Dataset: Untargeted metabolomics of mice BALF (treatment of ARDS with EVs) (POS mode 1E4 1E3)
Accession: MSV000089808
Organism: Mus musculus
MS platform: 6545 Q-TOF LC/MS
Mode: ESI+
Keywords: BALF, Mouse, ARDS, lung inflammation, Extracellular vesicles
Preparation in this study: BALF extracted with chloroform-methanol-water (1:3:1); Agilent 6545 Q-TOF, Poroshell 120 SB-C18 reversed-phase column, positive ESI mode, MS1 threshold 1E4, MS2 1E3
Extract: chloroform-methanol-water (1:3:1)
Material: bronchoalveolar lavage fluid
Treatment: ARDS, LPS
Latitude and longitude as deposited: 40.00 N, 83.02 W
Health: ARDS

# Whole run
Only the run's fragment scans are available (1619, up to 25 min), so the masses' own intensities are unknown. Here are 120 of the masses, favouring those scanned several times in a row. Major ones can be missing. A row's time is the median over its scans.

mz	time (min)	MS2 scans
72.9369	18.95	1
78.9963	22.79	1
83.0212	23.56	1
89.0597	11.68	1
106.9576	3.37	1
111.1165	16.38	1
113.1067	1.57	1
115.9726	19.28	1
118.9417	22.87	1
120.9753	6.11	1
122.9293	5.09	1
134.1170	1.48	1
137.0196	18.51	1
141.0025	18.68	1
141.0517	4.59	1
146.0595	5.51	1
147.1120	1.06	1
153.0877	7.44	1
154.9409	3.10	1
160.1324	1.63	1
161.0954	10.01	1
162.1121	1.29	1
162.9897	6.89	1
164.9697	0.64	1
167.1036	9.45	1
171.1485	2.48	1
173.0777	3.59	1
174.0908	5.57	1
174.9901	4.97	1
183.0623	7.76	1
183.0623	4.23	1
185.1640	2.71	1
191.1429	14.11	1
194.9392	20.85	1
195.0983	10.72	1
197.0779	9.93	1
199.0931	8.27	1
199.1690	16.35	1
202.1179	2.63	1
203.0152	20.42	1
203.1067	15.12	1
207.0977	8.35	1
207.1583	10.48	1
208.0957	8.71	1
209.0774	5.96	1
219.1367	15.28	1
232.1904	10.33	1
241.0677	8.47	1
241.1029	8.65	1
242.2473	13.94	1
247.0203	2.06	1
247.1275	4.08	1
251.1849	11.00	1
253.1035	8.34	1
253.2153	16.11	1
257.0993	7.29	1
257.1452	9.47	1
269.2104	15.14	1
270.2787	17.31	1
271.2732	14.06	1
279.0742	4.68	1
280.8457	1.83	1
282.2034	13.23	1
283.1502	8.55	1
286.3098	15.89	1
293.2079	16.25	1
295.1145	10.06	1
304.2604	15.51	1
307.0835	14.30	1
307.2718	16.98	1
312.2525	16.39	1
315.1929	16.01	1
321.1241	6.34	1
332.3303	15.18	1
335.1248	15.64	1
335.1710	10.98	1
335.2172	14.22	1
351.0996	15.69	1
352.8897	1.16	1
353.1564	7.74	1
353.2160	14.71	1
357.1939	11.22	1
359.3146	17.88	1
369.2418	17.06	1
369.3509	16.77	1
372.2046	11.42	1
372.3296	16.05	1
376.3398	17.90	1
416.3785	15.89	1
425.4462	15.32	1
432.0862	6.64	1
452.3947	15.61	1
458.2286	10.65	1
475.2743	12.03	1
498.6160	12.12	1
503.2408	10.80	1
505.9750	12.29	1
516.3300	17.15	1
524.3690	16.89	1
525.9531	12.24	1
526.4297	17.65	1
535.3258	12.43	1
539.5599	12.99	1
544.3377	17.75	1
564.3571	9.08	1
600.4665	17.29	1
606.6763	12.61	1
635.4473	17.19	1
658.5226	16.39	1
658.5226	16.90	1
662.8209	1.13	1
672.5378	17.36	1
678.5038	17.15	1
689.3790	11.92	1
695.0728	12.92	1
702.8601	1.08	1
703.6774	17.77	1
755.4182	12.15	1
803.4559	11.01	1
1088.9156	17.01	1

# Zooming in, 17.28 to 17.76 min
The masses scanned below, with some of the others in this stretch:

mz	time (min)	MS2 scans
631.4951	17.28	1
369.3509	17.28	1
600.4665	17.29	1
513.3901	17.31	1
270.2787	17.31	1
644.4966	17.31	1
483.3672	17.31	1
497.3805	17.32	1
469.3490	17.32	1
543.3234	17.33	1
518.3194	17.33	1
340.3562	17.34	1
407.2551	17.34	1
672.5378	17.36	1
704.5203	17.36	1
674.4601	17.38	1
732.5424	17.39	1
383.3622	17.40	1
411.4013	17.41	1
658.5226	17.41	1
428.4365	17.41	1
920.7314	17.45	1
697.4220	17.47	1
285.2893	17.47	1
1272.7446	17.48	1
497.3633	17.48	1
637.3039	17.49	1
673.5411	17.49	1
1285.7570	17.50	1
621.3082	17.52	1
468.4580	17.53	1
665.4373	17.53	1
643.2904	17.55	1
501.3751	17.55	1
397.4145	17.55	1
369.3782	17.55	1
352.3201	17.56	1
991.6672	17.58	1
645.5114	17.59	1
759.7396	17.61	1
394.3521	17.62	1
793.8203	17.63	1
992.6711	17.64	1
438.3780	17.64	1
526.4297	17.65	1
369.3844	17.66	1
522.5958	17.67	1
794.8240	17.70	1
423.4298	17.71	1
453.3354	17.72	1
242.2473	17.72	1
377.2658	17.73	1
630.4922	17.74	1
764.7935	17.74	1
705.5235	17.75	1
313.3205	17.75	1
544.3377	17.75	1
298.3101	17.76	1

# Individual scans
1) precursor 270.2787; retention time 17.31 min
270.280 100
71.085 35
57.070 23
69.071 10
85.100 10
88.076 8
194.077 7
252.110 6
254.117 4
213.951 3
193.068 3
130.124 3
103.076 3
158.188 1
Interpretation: Tentative composition C17H36NO+. This spectrum alone may not be enough to confirm it.
Fragment ions:
57.070 = C4H9+
69.071 = C5H9+
71.085 = C5H11+
85.100 = C6H13+
88.076 = C4H10NO+
270.280 = C17H36NO+ (precursor)

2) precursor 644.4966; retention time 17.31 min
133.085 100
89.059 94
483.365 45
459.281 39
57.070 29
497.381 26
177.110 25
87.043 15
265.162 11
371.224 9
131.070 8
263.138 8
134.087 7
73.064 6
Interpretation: C32H70NO11+; most likely C32H66O11 as [M+NH4]+. No structure assigned. Likely class: Organooxygen compounds.
Fragment ions:
57.070 = C4H9+
73.064 = C4H9O+
87.043 = C4H7O2+
89.059 = C4H9O2+
131.070 = C6H11O3+
133.085 = C6H13O3+
265.162 = C12H25O6+
371.224 = C16H35O9+
497.381 = C29H53O6+
Chance of each structure for C32H66O11 [M+NH4]+:
CCCCCCCCCCCCOCCOCCOCCOCCOCCOCCOCCOCCOCCOCCO (0.37)
CC(C)CC(C)CC(CC(C)C)OCCOCCOCCOCCOCCOCCOCCOCCOCCOCCO (0.06)
CCCCCCCCCCC(C)OCCOCCOCCOCCOCCOCCOCCOCCOCCOCCO (in silico) (0.04)
something else (0.53)

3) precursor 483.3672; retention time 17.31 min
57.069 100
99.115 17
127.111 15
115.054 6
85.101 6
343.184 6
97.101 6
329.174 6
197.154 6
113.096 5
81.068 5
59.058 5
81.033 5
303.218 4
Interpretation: Tentative formulas, best first: C28H51O6+, score 0.60. Top candidate: [M+H]+ of C28H50O6. Under C28H51O6+: assigned product ions: 197.154 C12H21O2+, 127.111 C8H15O+, 115.054 C9H7+, 113.096 C7H13O+, 99.115 C7H15+, 97.101 C7H13+, 85.101 C6H13+, 81.033 C5H5O+, 57.069 C4H9+. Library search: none.

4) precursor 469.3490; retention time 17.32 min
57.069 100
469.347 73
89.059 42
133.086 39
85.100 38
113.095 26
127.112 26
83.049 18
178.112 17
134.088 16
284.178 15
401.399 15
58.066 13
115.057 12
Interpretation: No confident formula. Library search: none.

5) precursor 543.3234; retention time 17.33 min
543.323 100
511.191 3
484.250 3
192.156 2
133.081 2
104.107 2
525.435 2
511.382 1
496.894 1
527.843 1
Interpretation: Tentative composition C26H50NNaO7P+. The selected precursor is its M+1 isotope peak.

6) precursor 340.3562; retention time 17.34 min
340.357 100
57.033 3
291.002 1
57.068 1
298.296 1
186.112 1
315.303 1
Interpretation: Tentative composition C22H46NO+.

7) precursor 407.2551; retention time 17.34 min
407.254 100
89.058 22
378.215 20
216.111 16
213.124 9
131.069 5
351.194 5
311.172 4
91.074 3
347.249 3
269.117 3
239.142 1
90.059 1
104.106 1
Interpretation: Precursor loses C4H8 to 351.194. Tentative formulas, best first: C19H39N2O5S+, score 0.15. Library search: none.

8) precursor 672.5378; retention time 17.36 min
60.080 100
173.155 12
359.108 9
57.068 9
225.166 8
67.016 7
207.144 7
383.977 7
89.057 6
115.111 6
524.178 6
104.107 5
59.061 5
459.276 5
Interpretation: Tentative composition C38H74NO8+.
Fragment ions:
60.080 = C3H10N+
104.107 = C5H14NO+
115.111 = C7H15O+

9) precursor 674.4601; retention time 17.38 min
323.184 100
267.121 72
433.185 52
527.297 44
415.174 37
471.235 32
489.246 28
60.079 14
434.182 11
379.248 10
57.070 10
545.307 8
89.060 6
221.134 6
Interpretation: [M+NH4]+ of C39H60O8, probably CC(C)(C)c1cc(CCC(=O)OCC(CO)(CO)COC(=O)CCc2cc(C(C)(C)C)c(O)c(C(C)(C)C)c2)cc(C(C)(C)C)c1O.
Fragment ions:
57.070 = C4H9+ (*C(C)(C)C)
267.121 = C14H19O5+
323.184 = C18H27O5+
433.185 = C23H29O8+
489.246 = C27H37O8+
545.307 = C31H45O8+
Chance of each structure for C39H60O8 [M+NH4]+:
CC(C)(C)c1cc(CCC(=O)OCC(CO)(CO)COC(=O)CCc2cc(C(C)(C)C)c(O)c(C(C)(C)C)c2)cc(C(C)(C)C)c1O (0.76)
something else (0.24)

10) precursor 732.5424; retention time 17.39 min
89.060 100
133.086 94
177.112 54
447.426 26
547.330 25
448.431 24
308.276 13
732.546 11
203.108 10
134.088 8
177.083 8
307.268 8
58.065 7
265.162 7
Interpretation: C36H78NO13+; most likely C36H74O13 as [M+NH4]+. No structure assigned. Likely class: Organooxygen compounds.
Fragment ions:
89.060 = C4H9O2+
133.086 = C6H13O3+
177.112 = C8H17O4+
265.162 = C12H25O6+
547.330 = C24H51O13+
732.546 = C36H78NO13+ (precursor)
Chance of each structure for C36H74O13 [M+NH4]+:
CCCCCCCCCCCCOCCOCCOCCOCCOCCOCCOCCOCCOCCOCCOCCOCCO (0.39)
something else (0.61)

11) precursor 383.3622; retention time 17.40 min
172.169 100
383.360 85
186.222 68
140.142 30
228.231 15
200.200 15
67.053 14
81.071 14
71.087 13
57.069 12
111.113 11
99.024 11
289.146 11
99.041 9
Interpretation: No confident formula. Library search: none.

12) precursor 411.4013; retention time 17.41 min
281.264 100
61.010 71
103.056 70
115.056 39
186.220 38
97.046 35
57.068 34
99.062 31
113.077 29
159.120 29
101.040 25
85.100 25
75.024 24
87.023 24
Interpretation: No confident formula. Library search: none.

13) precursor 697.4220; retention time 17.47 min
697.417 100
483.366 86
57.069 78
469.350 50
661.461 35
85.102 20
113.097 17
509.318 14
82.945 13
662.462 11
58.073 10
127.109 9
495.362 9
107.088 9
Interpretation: No confident formula. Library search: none.

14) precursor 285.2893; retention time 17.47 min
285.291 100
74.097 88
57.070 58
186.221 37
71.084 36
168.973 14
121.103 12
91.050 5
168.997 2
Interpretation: Tentative formulas, best first: C17H37N2O+, score 0.77. Top candidate: [M+H]+ of C17H36N2O. Under C17H37N2O+: assigned product ions: 186.221 C12H28N+, 74.097 C4H12N+, 71.084 C5H11+, 57.070 C4H9+. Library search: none.

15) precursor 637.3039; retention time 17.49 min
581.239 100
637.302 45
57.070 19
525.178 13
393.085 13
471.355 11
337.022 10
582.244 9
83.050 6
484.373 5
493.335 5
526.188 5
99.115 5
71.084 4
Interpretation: Precursor loses C4H8 to 581.239. No confident formula. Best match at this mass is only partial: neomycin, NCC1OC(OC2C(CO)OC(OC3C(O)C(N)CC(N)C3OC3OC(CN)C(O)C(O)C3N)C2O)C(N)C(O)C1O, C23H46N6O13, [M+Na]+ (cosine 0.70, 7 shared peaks).

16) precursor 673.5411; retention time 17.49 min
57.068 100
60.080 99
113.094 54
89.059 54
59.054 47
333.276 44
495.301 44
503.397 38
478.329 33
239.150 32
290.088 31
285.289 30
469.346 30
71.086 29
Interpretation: No confident formula. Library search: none.

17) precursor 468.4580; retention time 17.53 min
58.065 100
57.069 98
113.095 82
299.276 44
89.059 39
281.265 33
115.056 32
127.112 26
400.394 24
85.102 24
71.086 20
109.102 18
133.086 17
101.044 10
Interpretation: Precursor loses C5H8 to 400.394. No confident formula. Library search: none.

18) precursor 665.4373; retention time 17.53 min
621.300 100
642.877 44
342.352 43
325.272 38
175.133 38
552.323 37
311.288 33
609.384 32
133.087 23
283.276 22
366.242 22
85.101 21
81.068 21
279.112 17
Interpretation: Tentative composition C36H66KO8+. This ion alone may not settle the call. Some main peaks are unassigned, so the spectrum may be mixed.

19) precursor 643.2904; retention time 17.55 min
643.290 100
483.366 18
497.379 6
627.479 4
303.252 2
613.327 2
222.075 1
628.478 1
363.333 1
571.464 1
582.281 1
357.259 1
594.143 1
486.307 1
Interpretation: Ion formula C33H50NaO7P2+; adduct and structure open. This ion alone may not settle the call.

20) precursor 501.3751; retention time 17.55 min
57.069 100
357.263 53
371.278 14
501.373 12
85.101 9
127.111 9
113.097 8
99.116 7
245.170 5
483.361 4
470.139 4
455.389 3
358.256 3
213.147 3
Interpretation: No confident formula. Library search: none.

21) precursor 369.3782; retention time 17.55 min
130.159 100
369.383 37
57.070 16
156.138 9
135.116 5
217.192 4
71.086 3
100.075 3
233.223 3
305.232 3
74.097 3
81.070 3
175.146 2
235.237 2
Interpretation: No confident formula. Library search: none.

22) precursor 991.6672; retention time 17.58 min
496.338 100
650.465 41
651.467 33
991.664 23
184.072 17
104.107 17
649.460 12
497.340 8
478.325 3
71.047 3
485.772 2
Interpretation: Tentative composition C48H101N2O14P2+. This scan alone may not settle the call.
Fragment ions:
104.107 = C5H14NO+
184.072 = C5H15NO4P+
650.465 = C34H70NO6P2+
991.664 = C48H101N2O14P2+ (precursor)

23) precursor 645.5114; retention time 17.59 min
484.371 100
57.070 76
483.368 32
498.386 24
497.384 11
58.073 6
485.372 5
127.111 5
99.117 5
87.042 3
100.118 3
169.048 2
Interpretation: Tentative composition C36H70NO8+. The selected precursor is its M+1 isotope peak.

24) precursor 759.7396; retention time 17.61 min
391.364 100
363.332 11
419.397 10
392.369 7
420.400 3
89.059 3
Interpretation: C46H96N4NaO2+; most likely C23H48N2O as [2M+Na]+. No structure assigned. Likely class: Organic carbonic acids and derivatives. This ion alone may not settle the call.
Fragment ions:
419.397 = C25H52N2NaO+

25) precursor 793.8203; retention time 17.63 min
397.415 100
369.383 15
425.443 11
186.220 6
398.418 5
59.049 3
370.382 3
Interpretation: Tentative composition C50H105N4O2+.
Fragment ions:
186.220 = C12H28N+
369.383 = C23H49N2O+
397.415 = C25H53N2O+
425.443 = C27H57N2O+

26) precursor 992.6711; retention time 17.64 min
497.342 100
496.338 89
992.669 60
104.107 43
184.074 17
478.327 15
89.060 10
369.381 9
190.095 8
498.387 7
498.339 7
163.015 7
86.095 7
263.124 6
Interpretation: Tentative composition C48H101N2O14P2+. The selected precursor is its M+1 isotope peak.

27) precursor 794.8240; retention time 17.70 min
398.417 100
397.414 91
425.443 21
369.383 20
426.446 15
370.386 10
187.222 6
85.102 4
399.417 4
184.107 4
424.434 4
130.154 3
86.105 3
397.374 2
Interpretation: Tentative composition C50H105N4O2+. The selected precursor is its M+1 isotope peak.

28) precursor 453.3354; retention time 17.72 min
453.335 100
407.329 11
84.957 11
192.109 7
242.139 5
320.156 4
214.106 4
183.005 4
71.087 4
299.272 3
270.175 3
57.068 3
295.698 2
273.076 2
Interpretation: Tentative composition C30H45O3+.

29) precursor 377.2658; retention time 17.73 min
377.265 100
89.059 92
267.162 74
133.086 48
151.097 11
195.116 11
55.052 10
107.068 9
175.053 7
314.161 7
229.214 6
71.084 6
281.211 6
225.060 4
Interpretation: No confident formula. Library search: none.

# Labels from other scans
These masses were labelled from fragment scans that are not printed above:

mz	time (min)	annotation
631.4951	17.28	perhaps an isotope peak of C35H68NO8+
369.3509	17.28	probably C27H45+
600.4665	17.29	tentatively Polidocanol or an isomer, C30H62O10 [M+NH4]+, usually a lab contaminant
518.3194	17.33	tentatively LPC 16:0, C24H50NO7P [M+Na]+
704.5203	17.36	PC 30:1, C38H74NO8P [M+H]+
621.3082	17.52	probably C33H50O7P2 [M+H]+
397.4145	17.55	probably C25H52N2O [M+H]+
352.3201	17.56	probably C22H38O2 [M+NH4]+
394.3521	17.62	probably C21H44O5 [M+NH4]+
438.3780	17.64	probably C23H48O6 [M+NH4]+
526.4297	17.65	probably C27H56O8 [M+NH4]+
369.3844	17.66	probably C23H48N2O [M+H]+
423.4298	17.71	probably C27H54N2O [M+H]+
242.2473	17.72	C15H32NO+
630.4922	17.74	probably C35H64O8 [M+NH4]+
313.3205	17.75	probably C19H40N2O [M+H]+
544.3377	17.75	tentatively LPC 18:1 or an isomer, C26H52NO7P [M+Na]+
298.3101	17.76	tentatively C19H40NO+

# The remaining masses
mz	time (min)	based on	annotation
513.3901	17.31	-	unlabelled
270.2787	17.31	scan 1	tentatively C17H36NO+
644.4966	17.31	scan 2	probably C32H66O11 [M+NH4]+
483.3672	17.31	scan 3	unlabelled
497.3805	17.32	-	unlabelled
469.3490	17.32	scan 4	unlabelled
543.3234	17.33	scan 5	perhaps an isotope peak of C26H50NNaO7P+
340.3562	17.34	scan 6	tentatively C22H46NO+
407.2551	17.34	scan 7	unlabelled
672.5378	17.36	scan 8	tentatively C38H74NO8+
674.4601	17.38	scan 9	likely CC(C)(C)c1cc(CCC(=O)OCC(CO)(CO)COC(=O)CCc2cc(C(C)(C)C)c(O)c(C(C)(C)C)c2)cc(C(C)(C)C)c1O, C39H60O8 [M+NH4]+, usually a lab contaminant
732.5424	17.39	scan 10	probably C36H74O13 [M+NH4]+
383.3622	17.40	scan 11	unlabelled
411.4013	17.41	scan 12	unlabelled
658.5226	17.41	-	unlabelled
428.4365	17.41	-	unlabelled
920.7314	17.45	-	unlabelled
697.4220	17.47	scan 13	unlabelled
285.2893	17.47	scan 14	unlabelled
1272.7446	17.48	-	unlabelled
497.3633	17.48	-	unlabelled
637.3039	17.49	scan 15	unlabelled
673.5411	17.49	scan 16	unlabelled
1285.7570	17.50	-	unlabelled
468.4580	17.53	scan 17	unlabelled
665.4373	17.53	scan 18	tentatively C36H66KO8+ (the spectrum may be mixed)
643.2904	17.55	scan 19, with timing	probably [M+Na]+ of the molecule that gives 621.3082 (C33H50O7P2)
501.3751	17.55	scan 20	unlabelled
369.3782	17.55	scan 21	unlabelled
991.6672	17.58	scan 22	tentatively C48H101N2O14P2+
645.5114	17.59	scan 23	perhaps an isotope peak of C36H70NO8+
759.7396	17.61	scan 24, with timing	probably [2M+Na]+ of the molecule that gives 369.3844 (C23H48N2O)
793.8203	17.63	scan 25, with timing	probably [2M+H]+ of the molecule that gives 397.4145 (C25H52N2O)
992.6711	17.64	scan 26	perhaps an isotope peak of C48H101N2O14P2+
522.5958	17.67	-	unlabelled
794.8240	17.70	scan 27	perhaps an isotope peak of C50H105N4O2+
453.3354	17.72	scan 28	tentatively C30H45O3+
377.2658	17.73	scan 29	unlabelled
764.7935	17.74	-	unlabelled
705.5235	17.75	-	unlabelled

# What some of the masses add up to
- At 17.52 min, 2 masses probably come from one molecule, C33H50O7P2: 621.3082 [M+H]+ and 643.2904 [M+Na]+.
- At 17.55 min, 2 masses probably come from one molecule, C25H52N2O: 397.4145 [M+H]+ and 793.8203 [2M+H]+.
- At 17.66 min, 2 masses probably come from one molecule, C23H48N2O: 369.3844 [M+H]+ and 759.7396 [2M+Na]+.